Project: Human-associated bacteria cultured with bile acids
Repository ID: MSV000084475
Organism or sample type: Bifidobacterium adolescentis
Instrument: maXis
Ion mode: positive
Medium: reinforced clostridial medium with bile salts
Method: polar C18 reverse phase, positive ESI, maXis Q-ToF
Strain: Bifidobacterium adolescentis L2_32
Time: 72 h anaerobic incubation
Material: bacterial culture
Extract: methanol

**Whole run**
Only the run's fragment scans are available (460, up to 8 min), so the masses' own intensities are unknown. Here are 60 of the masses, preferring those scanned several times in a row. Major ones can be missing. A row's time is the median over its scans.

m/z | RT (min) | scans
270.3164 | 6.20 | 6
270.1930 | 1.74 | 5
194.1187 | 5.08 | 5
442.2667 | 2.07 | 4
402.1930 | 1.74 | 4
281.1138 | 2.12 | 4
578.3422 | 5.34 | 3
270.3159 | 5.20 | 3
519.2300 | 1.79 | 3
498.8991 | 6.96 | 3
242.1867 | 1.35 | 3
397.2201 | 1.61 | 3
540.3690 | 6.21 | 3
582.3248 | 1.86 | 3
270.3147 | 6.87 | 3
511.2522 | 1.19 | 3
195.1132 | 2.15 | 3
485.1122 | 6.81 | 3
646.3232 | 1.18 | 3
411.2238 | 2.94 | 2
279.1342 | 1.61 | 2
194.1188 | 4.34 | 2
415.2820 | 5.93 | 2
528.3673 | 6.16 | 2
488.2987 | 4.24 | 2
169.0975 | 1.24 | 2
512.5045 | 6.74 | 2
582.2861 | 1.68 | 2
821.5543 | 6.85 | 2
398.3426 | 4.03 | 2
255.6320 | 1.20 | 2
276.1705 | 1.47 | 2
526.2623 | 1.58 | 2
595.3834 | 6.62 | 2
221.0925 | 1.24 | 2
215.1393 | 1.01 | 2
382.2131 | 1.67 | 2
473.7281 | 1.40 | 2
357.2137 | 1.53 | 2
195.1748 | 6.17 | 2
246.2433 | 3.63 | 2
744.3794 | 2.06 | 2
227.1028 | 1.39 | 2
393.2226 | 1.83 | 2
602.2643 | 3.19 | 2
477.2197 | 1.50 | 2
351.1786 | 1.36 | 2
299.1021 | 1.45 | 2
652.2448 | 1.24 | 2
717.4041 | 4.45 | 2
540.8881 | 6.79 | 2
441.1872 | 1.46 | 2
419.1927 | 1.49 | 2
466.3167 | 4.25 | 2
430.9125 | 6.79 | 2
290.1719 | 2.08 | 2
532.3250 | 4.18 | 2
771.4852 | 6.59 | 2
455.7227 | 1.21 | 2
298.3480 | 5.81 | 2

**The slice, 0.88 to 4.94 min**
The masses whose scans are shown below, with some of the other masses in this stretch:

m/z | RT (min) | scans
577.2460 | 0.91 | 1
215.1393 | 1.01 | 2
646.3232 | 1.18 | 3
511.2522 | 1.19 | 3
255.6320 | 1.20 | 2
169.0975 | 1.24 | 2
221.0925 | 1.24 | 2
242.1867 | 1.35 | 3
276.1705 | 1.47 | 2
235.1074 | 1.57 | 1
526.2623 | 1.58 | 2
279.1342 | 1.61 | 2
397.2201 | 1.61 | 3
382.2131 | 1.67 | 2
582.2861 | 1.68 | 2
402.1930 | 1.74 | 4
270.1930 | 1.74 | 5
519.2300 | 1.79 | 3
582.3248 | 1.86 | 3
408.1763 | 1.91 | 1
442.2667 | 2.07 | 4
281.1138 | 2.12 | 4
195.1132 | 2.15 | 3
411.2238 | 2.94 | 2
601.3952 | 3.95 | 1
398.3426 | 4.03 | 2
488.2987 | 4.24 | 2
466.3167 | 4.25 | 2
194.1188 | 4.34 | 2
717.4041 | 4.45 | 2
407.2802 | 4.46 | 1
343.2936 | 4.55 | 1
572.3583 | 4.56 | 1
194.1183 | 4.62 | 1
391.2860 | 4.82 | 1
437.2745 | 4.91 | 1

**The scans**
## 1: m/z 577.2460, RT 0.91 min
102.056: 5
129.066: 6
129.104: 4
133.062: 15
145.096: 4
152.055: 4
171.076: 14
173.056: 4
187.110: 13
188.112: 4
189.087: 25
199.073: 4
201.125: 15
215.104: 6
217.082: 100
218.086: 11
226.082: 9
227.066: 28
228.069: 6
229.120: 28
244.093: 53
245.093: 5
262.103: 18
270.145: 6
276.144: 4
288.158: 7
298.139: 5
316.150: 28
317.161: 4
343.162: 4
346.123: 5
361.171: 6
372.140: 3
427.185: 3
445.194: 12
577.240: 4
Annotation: C22H37N6O12+; most likely C22H36N6O12 as [M+H]+. No structure assigned. Class: Carboxylic acids and derivatives.
Ranked candidates for C22H36N6O12 [M+H]+: CC(C)C(NC(=O)C(CC(=O)O)NC(=O)C(N)C(C)O)C(=O)NC(CCC(=O)O)C(=O)NC(CC(N)=O)C(=O)O (in silico) (0.13); none of these (0.87)
Peak formulas, by exact mass: 129.066 C5H9N2O2+; 133.062 C4H9N2O3+; 171.076 C7H11N2O3+; 189.087 C7H13N2O4+; 199.073 C9H7N6+; 201.125 C12H15N3+•; 226.082 C9H12N3O4+; 227.066 C9H11N2O5+; 244.093 C9H14N3O5+; 245.093 C13H13N2O3+; 262.103 C9H16N3O6+; 270.145 C12H20N3O4+; 276.144 C12H22NO6+; 445.194 C18H29N4O9+

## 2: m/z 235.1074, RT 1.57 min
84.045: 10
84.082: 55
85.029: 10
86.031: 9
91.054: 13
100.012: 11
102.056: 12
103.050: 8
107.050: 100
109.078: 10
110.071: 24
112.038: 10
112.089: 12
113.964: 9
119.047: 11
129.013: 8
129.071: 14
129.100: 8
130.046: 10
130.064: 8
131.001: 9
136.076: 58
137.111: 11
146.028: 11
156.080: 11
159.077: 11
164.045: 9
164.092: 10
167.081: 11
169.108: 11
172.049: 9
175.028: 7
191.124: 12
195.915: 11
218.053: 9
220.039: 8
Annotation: The ion is C12H15N2O3+.
Ranked candidates for C12H14N2O3 [M+H]+: cyclo(L-Tyr-Ala), CC1NC(=O)C(Cc2ccc(O)cc2)NC1=O (0.32); none of these (0.68)
Peak formulas, by exact mass: 84.045 C4H6NO+; 84.082 C5H10N+; 85.029 C4H5O2+; 91.054 C7H7+; 103.050 C3H7N2O2+; 107.050 C7H7O+; 136.076 C8H10NO+; 159.077 C6H11N2O3+; 167.081 C8H11N2O2+

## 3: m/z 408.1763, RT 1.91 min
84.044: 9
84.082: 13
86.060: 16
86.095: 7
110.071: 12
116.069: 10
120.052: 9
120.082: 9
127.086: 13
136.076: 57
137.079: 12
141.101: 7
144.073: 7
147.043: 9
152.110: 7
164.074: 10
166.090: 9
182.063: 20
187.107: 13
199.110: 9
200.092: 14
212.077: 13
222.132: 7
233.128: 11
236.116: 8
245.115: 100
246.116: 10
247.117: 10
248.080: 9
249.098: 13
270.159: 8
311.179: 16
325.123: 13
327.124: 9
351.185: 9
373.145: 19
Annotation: C19H26N3O7+; most likely C19H25N3O7 as [M+H]+. No structure assigned.
Ranked candidates for C19H25N3O7 [M+H]+: Tyr-Pro-Glu, NC(Cc1ccc(O)cc1)C(=O)N1CCCC1C(=O)NC(CCC(=O)O)C(=O)O (0.22); Tyr-Glu-Pro, NC(Cc1ccc(O)cc1)C(=O)NC(CCC(=O)O)C(=O)N1CCCC1C(=O)O (0.05); none of these (0.73)
Peak formulas, by exact mass: 84.044 C4H6NO+; 84.082 C5H10N+; 86.060 C4H8NO+; 110.071 C5H8N3+; 120.082 C8H10N+; 136.076 C8H10NO+; 187.107 C8H15N2O3+; 200.092 C9H14NO4+; 212.077 C6H14NO7+; 233.128 C13H17N2O2+; 245.115 C10H17N2O5+; 249.098 C10H17O7+

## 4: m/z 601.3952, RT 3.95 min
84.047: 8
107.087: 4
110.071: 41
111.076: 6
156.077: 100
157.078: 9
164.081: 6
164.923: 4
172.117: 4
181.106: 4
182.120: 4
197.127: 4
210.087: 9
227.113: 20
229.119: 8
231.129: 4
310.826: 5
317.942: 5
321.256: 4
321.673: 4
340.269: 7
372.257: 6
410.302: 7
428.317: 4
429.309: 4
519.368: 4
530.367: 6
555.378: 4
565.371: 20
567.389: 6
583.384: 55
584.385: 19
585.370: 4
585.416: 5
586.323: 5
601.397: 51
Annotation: C33H53N4O6+; most likely C33H52N4O6 as [M+H]+. No structure assigned. Class: Steroids and steroid derivatives.
Peak formulas, by exact mass: 110.071 C5H8N3+; 156.077 C6H10N3O2+; 210.087 C9H12N3O3+; 229.119 C10H17N2O4+; 321.256 C24H33+; 410.302 C22H40N3O4+; 428.317 C27H42NO3+; 583.384 C33H51N4O5+; 601.397 precursor

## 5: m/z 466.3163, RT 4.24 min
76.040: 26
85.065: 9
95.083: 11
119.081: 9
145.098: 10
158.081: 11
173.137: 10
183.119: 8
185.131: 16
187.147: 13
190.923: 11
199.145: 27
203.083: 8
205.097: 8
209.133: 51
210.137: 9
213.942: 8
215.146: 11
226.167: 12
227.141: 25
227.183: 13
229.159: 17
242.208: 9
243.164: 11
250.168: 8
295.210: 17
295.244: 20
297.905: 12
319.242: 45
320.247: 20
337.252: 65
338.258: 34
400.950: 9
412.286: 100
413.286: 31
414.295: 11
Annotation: Likely glycocholic acid, CC(CCC(=O)NCC(=O)O)C1CCC2C3C(O)CC4CC(O)CCC4(C)C3CC(O)C12C or a close isomer (C26H43NO6, [M+H]+). Class: Steroids and steroid derivatives. A better scan would help confirm this.
Ranked candidates for C26H43NO6 [M+H]+: glycocholic acid, CC(CCC(=O)NCC(=O)O)C1CCC2C3C(O)CC4CC(O)CCC4(C)C3CC(O)C12C (0.10); CC(CCC(=O)NCC(=O)O)C1CCC2C3(O)CCC4CC(O)CCC4(C)C3CC(O)C12C (0.07); CC(CCC(=O)NCC(=O)O)C1CCC2C3CC(O)C4C(O)CCCC4(C)C3CC(O)C12C (0.06); glycohyocholic acid, CC(CCC(=O)NCC(=O)O)C1CCC2C3C(O)C(O)C4CC(O)CCC4(C)C3CCC12C (0.05); CC(CCC(=O)NCC(=O)O)C1CCC2C3CC(O)C4CC(O)CCC4(C)C3CC(O)C12C (0.03); none of these (0.69)
Peak formulas, by exact mass: 76.040 C2H6NO2+; 85.065 C5H9O+; 158.081 C7H12NO3+; 209.133 C16H17+; 229.159 C16H21O+; 319.242 C24H31+; 337.252 C24H33O+; 412.286 C26H38NO3+

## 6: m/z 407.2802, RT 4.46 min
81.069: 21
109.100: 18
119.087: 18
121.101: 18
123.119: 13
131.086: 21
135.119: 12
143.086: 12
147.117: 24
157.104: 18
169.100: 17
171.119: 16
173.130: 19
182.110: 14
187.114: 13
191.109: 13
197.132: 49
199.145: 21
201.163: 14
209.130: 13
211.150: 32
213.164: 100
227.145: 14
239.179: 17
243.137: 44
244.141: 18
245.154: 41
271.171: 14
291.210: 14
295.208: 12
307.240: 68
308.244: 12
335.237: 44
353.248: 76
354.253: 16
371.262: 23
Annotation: Likely 3-alpha-7-beta-12-keto, CC(CCC(=O)O)C1CCC2C3C(O)CC4CC(O)CCC4(C)C3CC(=O)C12C (C24H38O5, [M+H]+). Class: Steroids and steroid derivatives.
Ranked candidates for C24H38O5 [M+H]+: 3-alpha-7-beta-12-keto, CC(CCC(=O)O)C1CCC2C3C(O)CC4CC(O)CCC4(C)C3CC(=O)C12C (0.77); CC(CCC(=O)O)C1CC(=O)C2C3CCC4CC(O)CCC4(C)C3CC(O)C12C (0.03); none of these (0.20)
Peak formulas, by exact mass: 81.069 C6H9+; 121.101 C9H13+; 131.086 C10H11+; 143.086 C11H11+; 147.117 C11H15+; 182.110 C14H14+•; 197.132 C15H17+; 201.163 C15H21+; 211.150 C16H19+; 213.164 C16H21+; 245.154 C16H21O2+; 291.210 C22H27+; 295.208 C21H27O+; 335.237 C24H31O+; 353.248 C24H33O2+

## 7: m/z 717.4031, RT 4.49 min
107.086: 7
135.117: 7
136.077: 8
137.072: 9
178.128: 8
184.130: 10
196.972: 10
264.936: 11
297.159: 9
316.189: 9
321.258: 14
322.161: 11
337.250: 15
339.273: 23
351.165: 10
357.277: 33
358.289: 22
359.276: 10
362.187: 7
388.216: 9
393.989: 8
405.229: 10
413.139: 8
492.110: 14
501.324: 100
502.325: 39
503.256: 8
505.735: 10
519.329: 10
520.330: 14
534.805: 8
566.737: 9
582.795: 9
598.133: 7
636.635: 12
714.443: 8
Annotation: Tentative composition C36H61O14+.

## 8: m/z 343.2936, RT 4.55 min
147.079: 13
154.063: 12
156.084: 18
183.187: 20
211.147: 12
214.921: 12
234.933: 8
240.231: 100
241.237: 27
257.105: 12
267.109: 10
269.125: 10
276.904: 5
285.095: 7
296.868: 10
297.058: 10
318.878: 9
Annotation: The ion is C19H39N2O3+. A better scan would help confirm this.

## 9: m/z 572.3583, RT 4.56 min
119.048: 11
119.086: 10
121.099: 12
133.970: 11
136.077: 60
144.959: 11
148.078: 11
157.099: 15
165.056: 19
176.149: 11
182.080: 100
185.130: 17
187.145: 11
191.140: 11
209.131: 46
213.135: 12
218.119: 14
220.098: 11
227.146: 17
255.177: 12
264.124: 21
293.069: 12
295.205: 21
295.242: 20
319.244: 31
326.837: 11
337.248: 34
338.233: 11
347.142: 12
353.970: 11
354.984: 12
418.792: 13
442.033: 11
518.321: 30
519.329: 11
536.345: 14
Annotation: The ion is C33H50NO7+.

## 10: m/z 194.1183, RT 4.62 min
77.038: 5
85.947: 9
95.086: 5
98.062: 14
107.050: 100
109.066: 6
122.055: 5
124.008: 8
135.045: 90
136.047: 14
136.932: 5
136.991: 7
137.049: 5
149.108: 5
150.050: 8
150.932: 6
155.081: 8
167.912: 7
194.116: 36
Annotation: The ion is C11H16NO2+. A better scan would help confirm this.
Ranked candidates: (4-carboxyphenyl)methyl-trimethylazanium, C[N+](C)(C)Cc1ccc(C(=O)O)cc1 as [M]+ (0.13); 2-phenyl-2-(trimethylazaniumyl)acetate, C[N+](C)(C)C(C(=O)[O-])c1ccccc1 as [M+H]+ (0.03); C[N+](C)(C)CC(=O)c1ccc(O)cc1 as [M]+ (in silico) (0.03); none of these (0.81)
Peak formulas, by exact mass: 77.038 C6H5+; 95.086 C7H11+; 107.050 C7H7O+; 135.045 C8H7O2+; 194.116 precursor

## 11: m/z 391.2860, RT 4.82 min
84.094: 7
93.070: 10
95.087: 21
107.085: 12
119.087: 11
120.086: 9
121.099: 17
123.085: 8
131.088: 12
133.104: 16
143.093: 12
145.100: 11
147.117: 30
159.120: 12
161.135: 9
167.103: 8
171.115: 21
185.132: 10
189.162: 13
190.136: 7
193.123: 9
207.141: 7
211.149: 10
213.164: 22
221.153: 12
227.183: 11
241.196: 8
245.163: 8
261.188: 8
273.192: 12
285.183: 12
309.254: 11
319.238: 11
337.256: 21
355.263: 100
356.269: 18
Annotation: The ion is C24H39O4+. Class: Steroids and steroid derivatives. A better scan would help confirm this.
Peak formulas, by exact mass: 93.070 C7H9+; 95.087 C7H11+; 107.085 C8H11+; 119.087 C9H11+; 147.117 C11H15+; 185.132 C14H17+; 193.123 C12H17O2+; 211.149 C16H19+; 213.164 C16H21+; 221.153 C14H21O2+; 241.196 C18H25+; 355.263 C24H35O2+

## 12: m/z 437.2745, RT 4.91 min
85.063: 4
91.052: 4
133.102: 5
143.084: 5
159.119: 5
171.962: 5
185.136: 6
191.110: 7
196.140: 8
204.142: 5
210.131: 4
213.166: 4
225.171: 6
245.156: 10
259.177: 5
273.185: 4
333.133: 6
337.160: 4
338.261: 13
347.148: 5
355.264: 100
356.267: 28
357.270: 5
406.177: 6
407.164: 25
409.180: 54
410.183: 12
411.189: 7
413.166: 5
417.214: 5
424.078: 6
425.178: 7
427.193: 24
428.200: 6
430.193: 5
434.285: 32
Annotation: Tentative composition C25H41O4S+. A better scan would help confirm this. Some main peaks are unassigned, so the spectrum may be mixed.

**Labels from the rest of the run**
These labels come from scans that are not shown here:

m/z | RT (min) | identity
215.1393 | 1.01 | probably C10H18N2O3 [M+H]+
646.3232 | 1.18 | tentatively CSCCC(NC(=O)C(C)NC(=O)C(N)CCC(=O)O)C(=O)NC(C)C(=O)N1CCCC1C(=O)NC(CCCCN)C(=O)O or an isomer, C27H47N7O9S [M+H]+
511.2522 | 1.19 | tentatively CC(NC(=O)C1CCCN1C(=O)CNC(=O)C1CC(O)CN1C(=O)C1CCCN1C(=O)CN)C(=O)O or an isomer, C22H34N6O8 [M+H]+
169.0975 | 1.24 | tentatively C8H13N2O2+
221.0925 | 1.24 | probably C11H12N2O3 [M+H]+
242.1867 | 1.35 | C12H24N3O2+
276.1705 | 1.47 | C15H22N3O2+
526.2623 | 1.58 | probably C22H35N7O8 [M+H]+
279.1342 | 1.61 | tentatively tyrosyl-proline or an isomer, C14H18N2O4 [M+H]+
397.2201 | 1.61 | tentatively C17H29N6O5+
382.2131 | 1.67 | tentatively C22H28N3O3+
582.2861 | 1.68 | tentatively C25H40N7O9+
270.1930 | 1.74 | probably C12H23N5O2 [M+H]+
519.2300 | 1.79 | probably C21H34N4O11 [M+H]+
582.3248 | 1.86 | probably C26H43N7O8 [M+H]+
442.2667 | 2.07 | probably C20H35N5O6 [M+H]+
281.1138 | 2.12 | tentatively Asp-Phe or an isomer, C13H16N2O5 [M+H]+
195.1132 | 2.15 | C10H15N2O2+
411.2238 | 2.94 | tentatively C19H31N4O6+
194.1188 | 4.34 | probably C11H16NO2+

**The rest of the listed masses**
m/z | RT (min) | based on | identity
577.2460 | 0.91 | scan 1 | probably C22H36N6O12 [M+H]+
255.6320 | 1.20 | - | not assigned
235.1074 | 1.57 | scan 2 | C12H15N2O3+
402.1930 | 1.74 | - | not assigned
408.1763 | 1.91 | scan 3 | probably C19H25N3O7 [M+H]+
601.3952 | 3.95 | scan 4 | probably C33H52N4O6 [M+H]+
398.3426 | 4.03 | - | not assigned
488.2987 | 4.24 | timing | probably [M+Na]+ of the molecule that gives 466.3167 (likely glycocholic acid or an isomer)
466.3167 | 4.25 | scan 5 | likely glycocholic acid or an isomer, C26H43NO6 [M+H]+
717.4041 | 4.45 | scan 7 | tentatively C36H61O14+
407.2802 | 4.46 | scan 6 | likely 3-alpha-7-beta-12-keto, C24H38O5 [M+H]+
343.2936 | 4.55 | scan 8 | probably C19H39N2O3+
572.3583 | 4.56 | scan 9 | probably C33H50NO7+
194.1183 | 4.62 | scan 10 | probably C11H16NO2+
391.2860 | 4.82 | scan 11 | probably C24H39O4+
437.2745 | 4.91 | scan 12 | tentatively C25H41O4S+ (the spectrum may be mixed)

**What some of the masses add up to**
- At 4.25 min, 2 masses probably come from one molecule, likely glycocholic acid or an isomer (C26H43NO6): 466.3167 [M+H]+ and 488.2987 [M+Na]+.